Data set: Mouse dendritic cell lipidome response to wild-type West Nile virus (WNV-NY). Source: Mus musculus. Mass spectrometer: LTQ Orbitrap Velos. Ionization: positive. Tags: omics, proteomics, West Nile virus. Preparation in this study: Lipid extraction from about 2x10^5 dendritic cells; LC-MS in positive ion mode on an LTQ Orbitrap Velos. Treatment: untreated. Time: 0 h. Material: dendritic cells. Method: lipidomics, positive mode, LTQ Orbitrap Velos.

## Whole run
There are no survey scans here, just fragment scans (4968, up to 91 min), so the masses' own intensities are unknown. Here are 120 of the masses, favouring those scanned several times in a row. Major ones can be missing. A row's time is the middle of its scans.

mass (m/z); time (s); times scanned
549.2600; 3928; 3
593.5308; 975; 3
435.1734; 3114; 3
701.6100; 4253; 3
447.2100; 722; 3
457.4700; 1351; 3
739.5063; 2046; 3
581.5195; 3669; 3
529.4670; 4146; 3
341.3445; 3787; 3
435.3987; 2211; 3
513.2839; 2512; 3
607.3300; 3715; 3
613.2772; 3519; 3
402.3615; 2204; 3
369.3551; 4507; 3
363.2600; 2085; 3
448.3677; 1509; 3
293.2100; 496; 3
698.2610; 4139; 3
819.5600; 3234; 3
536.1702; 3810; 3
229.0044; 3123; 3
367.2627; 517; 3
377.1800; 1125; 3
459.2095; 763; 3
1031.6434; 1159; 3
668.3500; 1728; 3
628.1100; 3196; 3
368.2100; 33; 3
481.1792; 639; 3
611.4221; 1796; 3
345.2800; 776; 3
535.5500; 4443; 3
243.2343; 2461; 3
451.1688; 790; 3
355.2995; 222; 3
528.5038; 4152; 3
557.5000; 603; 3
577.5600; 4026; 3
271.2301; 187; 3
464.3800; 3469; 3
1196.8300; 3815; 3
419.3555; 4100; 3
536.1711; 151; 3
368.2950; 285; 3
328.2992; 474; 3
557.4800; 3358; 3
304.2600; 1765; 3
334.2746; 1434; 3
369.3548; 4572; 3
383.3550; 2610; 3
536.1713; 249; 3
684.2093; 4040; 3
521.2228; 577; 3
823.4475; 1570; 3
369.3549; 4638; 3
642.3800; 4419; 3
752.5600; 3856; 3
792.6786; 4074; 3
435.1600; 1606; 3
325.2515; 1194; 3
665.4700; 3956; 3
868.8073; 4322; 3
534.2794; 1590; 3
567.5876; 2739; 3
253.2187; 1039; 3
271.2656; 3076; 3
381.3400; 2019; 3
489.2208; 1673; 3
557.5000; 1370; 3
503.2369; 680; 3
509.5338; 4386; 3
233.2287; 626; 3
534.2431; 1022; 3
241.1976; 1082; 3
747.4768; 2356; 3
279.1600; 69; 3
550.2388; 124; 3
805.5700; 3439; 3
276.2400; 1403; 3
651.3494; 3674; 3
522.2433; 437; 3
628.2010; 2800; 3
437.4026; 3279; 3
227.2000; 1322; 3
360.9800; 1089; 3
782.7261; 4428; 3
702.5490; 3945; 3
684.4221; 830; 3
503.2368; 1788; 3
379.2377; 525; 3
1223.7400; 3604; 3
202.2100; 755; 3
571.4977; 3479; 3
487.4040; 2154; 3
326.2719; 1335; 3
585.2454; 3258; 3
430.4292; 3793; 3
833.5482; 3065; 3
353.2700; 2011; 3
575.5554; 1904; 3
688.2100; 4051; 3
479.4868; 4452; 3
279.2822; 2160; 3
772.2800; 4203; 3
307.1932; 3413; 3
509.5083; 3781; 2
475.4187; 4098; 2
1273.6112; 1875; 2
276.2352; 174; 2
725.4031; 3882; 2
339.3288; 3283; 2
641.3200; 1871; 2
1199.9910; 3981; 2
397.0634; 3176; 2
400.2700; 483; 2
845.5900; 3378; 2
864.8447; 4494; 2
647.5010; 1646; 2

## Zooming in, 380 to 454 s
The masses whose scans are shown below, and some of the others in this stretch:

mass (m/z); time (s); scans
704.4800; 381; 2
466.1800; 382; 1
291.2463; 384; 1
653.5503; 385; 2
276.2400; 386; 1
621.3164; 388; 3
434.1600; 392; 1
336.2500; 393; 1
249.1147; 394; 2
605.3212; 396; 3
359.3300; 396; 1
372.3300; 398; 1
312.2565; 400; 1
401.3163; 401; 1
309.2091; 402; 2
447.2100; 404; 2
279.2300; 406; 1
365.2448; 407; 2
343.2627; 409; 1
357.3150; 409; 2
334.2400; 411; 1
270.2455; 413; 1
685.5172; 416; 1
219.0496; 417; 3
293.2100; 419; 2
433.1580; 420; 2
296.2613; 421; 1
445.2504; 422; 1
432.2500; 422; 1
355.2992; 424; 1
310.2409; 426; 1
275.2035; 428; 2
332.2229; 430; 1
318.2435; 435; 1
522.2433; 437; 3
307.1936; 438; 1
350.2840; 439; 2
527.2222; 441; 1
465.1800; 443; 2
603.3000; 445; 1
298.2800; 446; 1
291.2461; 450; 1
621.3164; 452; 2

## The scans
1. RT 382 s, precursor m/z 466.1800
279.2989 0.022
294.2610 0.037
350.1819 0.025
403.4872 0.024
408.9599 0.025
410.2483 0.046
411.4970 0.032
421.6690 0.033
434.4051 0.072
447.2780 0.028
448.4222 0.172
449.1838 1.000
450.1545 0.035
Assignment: Best ion formula, uncertain: C19H34NO8P2+. Another ion of the same compound would help confirm this. Much of the strong signal is not assigned to this ion.

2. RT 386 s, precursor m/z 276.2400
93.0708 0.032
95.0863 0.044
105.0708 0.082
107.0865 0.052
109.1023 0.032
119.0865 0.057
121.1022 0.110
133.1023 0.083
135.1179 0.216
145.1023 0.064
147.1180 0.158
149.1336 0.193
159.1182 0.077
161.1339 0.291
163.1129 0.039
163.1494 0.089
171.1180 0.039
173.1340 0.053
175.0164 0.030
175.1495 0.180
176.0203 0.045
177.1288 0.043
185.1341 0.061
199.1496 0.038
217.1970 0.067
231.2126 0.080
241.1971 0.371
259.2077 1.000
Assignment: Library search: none. Formula: undetermined.

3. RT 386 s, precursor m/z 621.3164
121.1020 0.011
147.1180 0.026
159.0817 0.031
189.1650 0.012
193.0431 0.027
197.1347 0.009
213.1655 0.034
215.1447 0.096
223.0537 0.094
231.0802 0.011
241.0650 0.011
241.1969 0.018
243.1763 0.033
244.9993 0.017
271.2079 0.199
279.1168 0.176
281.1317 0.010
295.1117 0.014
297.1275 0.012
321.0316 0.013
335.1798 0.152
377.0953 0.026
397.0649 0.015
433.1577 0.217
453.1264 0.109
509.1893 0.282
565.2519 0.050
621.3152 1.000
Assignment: Likely formula C33H50O7P2 ([M+H]+, ion C33H51O7P2+). Confidence 0.96. Likely class: Benzene and substituted derivatives.
Peaks:
147.1180 C11H15+
159.0817 C11H11O+
189.1650 C14H21+
213.1655 C16H21+
215.1447 C15H19O+
223.0537 C11H12O3P+
231.0802 C10H16O4P+
241.1969 C18H25+
243.1763 C17H23O+
244.9993 C5H11O7P2+
271.2079 C19H27O+
279.1168 C15H20O3P+
295.1117 C15H20O4P+
297.1275 C15H22O4P+
321.0316 C11H15O7P2+
335.1798 C19H28O3P+
377.0953 C15H23O7P2+
397.0649 C17H19O7P2+
433.1577 C19H31O7P2+ (C14H20 lost)
453.1264 C21H27O7P2+ (C12H24 lost)
509.1893 C25H35O7P2+ (C8H16 lost)
565.2519 C29H43O7P2+ (C4H8 lost)
621.3152 C33H51O7P2+ (precursor)

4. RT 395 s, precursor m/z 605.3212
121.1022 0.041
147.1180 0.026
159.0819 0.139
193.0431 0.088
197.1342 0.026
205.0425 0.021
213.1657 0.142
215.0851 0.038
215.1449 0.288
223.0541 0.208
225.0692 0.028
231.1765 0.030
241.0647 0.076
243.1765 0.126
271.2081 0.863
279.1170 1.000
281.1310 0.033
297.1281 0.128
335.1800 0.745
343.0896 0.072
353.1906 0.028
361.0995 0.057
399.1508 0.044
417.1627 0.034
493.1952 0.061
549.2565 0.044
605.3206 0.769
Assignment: C33H50O6P2, seen as [M+H]+. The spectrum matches Bis (2,4-di-tert-butylphenyl) pentaerythritol diphosphite, C1OP(Oc2ccc(C(C)(C)C)cc2C(C)(C)C)OCC12COP(Oc1ccc(C(C)(C)C)cc1C(C)(C)C)OC2 (MSI level 2).
Peaks:
159.0819 C11H11O+
213.1657 C16H21+
215.1449 C15H19O+
223.0541 C11H12O3P+
243.1765 C17H23O+
271.2081 C19H27O+
279.1170 C15H20O3P+
335.1800 C19H28O3P+
605.3206 C33H51O6P2+ (precursor)

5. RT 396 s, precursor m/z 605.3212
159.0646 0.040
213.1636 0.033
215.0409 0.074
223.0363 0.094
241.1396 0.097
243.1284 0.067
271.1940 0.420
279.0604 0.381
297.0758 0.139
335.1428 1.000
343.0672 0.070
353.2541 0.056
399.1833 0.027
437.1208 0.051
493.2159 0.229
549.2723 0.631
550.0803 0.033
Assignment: Composition C33H51O6P2+; not identified further. A better scan would help confirm this.

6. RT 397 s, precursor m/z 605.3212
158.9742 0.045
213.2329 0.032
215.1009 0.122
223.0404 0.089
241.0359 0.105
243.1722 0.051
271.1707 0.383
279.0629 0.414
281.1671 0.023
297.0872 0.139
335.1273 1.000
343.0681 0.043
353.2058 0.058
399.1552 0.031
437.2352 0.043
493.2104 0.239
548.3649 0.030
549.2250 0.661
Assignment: Composition C33H51O6P2+; not identified further. A better scan would help confirm this.

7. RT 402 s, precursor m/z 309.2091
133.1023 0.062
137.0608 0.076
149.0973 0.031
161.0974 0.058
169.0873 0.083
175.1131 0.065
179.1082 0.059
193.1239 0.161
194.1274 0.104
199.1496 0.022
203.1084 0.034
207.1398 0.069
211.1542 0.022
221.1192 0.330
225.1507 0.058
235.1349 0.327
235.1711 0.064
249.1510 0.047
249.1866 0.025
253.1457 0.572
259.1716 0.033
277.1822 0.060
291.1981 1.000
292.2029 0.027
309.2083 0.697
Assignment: Composition C18H29O4+; not identified further. Confidence 0.98.
Peaks:
133.1023 C10H13+ (C8H16O4 lost)
137.0608 C8H9O2+ (C10H20O2 lost)
161.0974 C11H13O+ (C7H16O3 lost)
169.0873 C9H13O3+ (C9H16O lost)
175.1131 C12H15O+ (C6H14O3 lost)
179.1082 C11H15O2+ (C7H14O2 lost)
193.1239 C12H17O2+ (C6H12O2 lost)
207.1398 C13H19O2+ (C5H10O2 lost)
221.1192 C13H17O3+ (C5H12O lost)
225.1507 C13H21O3+ (C5H8O lost)
235.1349 C14H19O3+ (C4H10O lost)
235.1711 C15H23O2+ (C3H6O2 lost)
249.1510 C15H21O3+ (C3H8O lost)
253.1457 C14H21O4+ (C4H8 lost)
277.1822 C17H25O3+ (CH4O lost)
291.1981 C18H27O3+ (H2O lost)
309.2083 C18H29O4+ (precursor)

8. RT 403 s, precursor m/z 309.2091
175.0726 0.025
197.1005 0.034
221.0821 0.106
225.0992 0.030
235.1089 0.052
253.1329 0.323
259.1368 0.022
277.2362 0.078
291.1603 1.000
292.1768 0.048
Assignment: Composition C18H29O4+; not identified further. A better scan would help confirm this. Much of the strong signal is not assigned to this ion.

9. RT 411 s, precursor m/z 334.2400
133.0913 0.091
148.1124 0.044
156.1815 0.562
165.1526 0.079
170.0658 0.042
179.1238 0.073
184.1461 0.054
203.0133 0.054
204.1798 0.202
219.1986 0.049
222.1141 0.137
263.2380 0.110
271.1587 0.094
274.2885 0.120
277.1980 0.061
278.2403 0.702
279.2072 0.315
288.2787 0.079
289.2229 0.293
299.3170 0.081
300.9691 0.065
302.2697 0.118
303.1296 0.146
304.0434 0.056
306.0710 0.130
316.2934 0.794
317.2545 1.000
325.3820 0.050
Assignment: Best ion formula, uncertain: C20H32NO3+.

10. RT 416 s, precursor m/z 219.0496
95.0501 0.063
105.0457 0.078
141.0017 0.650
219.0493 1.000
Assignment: Likely formula C12H10O2S ([M+H]+, ion C12H11O2S+). Confidence 0.98. Likely class: Benzene and substituted derivatives.
Structure candidates for C12H10O2S [M+H]+, most likely first:
Diphenylsulfone, O=S(=O)(c1ccccc1)c1ccccc1 0.44
none of these 0.56
Peaks:
95.0501 C6H7O+ (C6H4OS lost)
141.0017 C6H5O2S+ (C6H6 lost)
219.0493 C12H11O2S+ (precursor)

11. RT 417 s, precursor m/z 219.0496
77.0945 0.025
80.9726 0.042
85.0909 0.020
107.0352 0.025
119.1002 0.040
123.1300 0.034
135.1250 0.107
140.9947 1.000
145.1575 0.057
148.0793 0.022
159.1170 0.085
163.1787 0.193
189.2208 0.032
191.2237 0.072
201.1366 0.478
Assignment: Composition C12H11O2S+; not identified further. A better scan would help confirm this. Much of the strong signal is not assigned to this ion.

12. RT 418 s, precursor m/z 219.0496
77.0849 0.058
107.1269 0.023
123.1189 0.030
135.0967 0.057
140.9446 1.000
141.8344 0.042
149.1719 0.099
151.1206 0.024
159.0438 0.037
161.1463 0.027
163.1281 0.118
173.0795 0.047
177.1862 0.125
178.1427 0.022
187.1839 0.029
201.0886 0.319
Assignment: Composition C12H11O2S+; not identified further. A better scan would help confirm this. Much of the strong signal is not assigned to this ion.

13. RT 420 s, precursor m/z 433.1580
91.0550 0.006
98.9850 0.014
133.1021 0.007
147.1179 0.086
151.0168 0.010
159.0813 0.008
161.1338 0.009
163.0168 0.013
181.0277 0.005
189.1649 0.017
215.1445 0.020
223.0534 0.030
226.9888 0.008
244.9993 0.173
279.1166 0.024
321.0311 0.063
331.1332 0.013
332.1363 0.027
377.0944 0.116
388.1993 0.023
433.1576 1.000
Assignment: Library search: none. Candidate ion formulas, none certain: C24H27NaO4P+ 0.11. Losses from the precursor: C4H8 to 377.0944. Low-mass fragments fit 161.1338 C12H17+, 147.1179 C11H15+.

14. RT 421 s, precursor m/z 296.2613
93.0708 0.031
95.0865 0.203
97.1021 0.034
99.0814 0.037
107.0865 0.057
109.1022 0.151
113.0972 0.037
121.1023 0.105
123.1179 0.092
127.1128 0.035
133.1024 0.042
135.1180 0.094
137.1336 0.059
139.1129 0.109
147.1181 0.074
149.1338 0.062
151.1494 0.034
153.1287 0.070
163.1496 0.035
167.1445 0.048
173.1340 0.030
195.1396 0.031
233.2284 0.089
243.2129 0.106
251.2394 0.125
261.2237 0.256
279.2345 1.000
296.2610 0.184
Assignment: Composition C18H34NO2+; not identified further. Confidence 1.00.
Peaks:
95.0865 C7H11+
107.0865 C8H11+ (C10H23NO2 lost)
109.1022 C8H13+ (C10H21NO2 lost)
121.1023 C9H13+ (C9H21NO2 lost)
123.1179 C9H15+ (C9H19NO2 lost)
133.1024 C10H13+
135.1180 C10H15+ (C8H19NO2 lost)
137.1336 C10H17+ (C8H17NO2 lost)
139.1129 C9H15O+ (C9H19NO lost)
147.1181 C11H15+
149.1338 C11H17+ (C7H17NO2 lost)
153.1287 C10H17O+ (C8H17NO lost)
167.1445 C11H19O+ (C7H15NO lost)
233.2284 C17H29+ (CH5NO2 lost)
243.2129 C18H27+ (2 H2O + NH3 lost)
251.2394 C17H31O+ (CH3NO lost)
261.2237 C18H29O+ (H2O + NH3 lost)
279.2345 C18H31O2+ (NH3 lost)
296.2610 C18H34NO2+ (precursor)

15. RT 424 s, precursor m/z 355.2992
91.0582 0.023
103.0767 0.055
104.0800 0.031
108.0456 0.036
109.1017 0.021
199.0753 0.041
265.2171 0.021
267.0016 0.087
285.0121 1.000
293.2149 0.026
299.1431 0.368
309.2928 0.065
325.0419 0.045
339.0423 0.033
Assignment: Reads as siloxane background ion. Confidence 0.95.

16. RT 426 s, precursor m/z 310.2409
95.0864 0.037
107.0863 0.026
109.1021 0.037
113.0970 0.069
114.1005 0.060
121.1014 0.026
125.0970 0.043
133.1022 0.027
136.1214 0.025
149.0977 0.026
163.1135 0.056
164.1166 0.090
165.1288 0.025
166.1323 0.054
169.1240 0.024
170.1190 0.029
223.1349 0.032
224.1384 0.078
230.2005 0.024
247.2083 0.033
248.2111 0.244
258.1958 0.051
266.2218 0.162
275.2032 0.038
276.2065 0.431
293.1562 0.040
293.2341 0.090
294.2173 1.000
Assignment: Composition C18H32NO3+; not identified further. A better scan would help confirm this.

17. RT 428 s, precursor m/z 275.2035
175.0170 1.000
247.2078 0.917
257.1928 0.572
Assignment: Likely formula C18H26O2 ([M+H]+, ion C18H27O2+). Confidence 0.83.
Structure candidates, most likely first:
Nandrolone, CC12CCC3C4CCC(=O)C=C4CCC3C1CCC2O as [M+H]+ 0.48
CC(=O)C=CC1=CCC2C(C)(C)CCCC2(C)C1C=O as [M+H]+ 0.22
Platencin SL2, C=C1CCC2C(C)(C(=O)O)CCCC2(C)C1CCC(C)=O as [M+H-H2O]+ 0.06
none of these 0.24
Peaks:
247.2078 C17H27O+ (CO lost)
257.1928 C18H25O+ (H2O lost)

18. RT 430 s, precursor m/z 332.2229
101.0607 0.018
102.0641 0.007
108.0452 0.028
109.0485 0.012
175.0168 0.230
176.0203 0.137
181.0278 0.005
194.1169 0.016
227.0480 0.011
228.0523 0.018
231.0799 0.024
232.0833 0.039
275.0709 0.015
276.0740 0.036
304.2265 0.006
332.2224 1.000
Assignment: Best ion formula, uncertain: C18H31NNaO3+. Another ion of the same compound would help confirm this.

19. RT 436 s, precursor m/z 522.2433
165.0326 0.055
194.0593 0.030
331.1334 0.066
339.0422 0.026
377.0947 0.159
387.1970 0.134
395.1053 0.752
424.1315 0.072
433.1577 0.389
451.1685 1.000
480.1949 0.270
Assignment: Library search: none. Candidate ion formulas, none certain: C32H32N3O4+ 0.42. Losses from the precursor: C3H6 to 480.1949.

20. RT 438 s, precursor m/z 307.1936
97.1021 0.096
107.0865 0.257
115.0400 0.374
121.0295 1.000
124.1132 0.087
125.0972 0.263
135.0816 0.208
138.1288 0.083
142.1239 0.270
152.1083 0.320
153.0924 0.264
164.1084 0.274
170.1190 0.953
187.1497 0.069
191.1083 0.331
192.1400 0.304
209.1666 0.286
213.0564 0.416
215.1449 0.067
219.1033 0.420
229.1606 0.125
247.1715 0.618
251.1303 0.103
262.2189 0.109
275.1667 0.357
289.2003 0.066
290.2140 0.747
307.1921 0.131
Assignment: Best ion formula, uncertain: C18H27O4+. Confidence 0.65.
Peaks:
97.1021 C7H13+
107.0865 C8H11+
115.0400 C5H7O3+ (C13H20O lost)
121.0295 C7H5O2+ (C11H22O2 lost)
125.0972 C8H13O+ (C10H14O3 lost)
135.0816 C9H11O+ (C9H16O3 lost)
153.0924 C9H13O2+ (C9H14O2 lost)
187.1497 C14H19+ (C4H8O4 lost)
191.1083 C12H15O2+ (C6H12O2 lost)
215.1449 C15H19O+ (C3H8O3 lost)
219.1033 C13H15O3+ (C5H12O lost)
229.1606 C16H21O+ (C2H6O3 lost)
247.1715 C16H23O2+ (C2H4O2 lost)
251.1303 C14H19O4+ (C4H8 lost)
275.1667 C17H23O3+ (CH4O lost)
307.1921 C18H27O4+ (precursor)

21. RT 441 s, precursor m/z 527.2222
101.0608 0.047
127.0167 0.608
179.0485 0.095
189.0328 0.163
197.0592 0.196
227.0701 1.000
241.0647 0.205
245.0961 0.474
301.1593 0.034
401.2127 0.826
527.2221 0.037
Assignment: Likely formula C22H40O10P2 ([M+H]+, ion C22H41O10P2+). Confidence 0.81.
Structure candidates for C22H40O10P2 [M+H]+, most likely first:
COP(=O)(OC)OCC(CO)(CO)COP(=O)(OC)Oc1ccc(C(C)(C)C)cc1C(C)(C)C (in silico) 0.14
none of these 0.86
Peaks:
101.0608 C5H9O2+
127.0167 C2H8O4P+
179.0485 C6H12O4P+
189.0328 C7H10O4P+
197.0592 C6H14O5P+
227.0701 C7H16O6P+
241.0647 C11H14O4P+
245.0961 C11H18O4P+
401.2127 C20H34O6P+ (C2H7O4P lost)
527.2221 C22H41O10P2+ (precursor)

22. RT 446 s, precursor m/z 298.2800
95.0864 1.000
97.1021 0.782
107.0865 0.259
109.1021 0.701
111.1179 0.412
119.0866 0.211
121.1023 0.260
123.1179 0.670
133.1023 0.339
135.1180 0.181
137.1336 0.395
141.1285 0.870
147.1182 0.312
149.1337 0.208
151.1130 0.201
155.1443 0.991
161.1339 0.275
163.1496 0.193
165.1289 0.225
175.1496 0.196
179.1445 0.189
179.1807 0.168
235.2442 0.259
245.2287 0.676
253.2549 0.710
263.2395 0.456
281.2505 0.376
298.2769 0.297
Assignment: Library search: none. Formula: undetermined. Low-mass fragments fit 97.1021 C7H13+, 95.0864 C7H11+.

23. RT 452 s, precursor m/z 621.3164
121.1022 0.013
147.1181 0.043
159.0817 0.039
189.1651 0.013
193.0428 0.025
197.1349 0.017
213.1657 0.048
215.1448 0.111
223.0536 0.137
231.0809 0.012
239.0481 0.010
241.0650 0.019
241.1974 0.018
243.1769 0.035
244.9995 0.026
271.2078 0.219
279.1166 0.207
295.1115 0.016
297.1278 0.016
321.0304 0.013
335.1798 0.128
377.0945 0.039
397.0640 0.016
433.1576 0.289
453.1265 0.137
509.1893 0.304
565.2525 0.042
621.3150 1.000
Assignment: Likely formula C33H50O7P2 ([M+H]+, ion C33H51O7P2+). Confidence 0.96. Likely class: Benzene and substituted derivatives.
Peaks:
121.1022 C9H13+
147.1181 C11H15+
159.0817 C11H11O+
189.1651 C14H21+
197.1349 C15H17+
213.1657 C16H21+
215.1448 C15H19O+
223.0536 C11H12O3P+
241.0650 C11H14O4P+
241.1974 C18H25+
243.1769 C17H23O+
244.9995 C5H11O7P2+
271.2078 C19H27O+
279.1166 C15H20O3P+
295.1115 C15H20O4P+
297.1278 C15H22O4P+
321.0304 C11H15O7P2+
335.1798 C19H28O3P+
377.0945 C15H23O7P2+
397.0640 C17H19O7P2+
433.1576 C19H31O7P2+ (C14H20 lost)
453.1265 C21H27O7P2+ (C12H24 lost)
509.1893 C25H35O7P2+ (C8H16 lost)
565.2525 C29H43O7P2+ (C4H8 lost)
621.3150 C33H51O7P2+ (precursor)

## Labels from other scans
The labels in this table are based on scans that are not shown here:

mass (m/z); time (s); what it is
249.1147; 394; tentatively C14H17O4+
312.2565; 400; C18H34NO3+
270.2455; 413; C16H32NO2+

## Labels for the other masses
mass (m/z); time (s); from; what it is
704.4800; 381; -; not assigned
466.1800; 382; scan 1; tentatively C19H34NO8P2+ (the spectrum may be mixed)
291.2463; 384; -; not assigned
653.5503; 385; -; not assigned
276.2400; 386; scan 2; not assigned
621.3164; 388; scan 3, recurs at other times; probably C33H50O7P2 [M+H]+ (perhaps background, or a peak's tail)
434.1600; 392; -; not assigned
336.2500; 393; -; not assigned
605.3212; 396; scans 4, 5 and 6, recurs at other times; putatively Bis (2,4-di-tert-butylphenyl) pentaerythritol diphosphite, C33H50O6P2 [M+H]+, usually a lab contaminant (perhaps background, or a peak's tail)
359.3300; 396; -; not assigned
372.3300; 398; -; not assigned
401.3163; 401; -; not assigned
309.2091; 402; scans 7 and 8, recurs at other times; C18H29O4+ (perhaps background, or a peak's tail)
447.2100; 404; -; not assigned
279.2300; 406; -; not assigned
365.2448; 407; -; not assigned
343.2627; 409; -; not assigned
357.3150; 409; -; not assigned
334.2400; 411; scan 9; tentatively C20H32NO3+
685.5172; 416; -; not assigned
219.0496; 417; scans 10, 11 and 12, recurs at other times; probably C12H10O2S [M+H]+ (perhaps background, or a peak's tail)
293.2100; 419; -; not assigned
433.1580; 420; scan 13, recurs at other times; not assigned (perhaps background, or a peak's tail)
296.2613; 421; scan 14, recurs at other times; C18H34NO2+ (perhaps background, or a peak's tail)
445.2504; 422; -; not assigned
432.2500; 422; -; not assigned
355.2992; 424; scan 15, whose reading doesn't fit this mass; not assigned
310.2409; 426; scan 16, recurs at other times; probably C18H32NO3+ (perhaps background, or a peak's tail)
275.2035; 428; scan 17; probably C18H26O2 [M+H]+
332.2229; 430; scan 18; tentatively C18H31NNaO3+
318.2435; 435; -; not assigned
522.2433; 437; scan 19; not assigned
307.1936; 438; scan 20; tentatively C18H27O4+
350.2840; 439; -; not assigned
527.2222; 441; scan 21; probably C22H40O10P2 [M+H]+
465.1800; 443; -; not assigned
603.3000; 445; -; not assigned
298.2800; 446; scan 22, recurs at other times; not assigned (perhaps background, or a peak's tail)
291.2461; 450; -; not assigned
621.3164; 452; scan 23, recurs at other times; probably C33H50O7P2 [M+H]+ (perhaps background, or a peak's tail)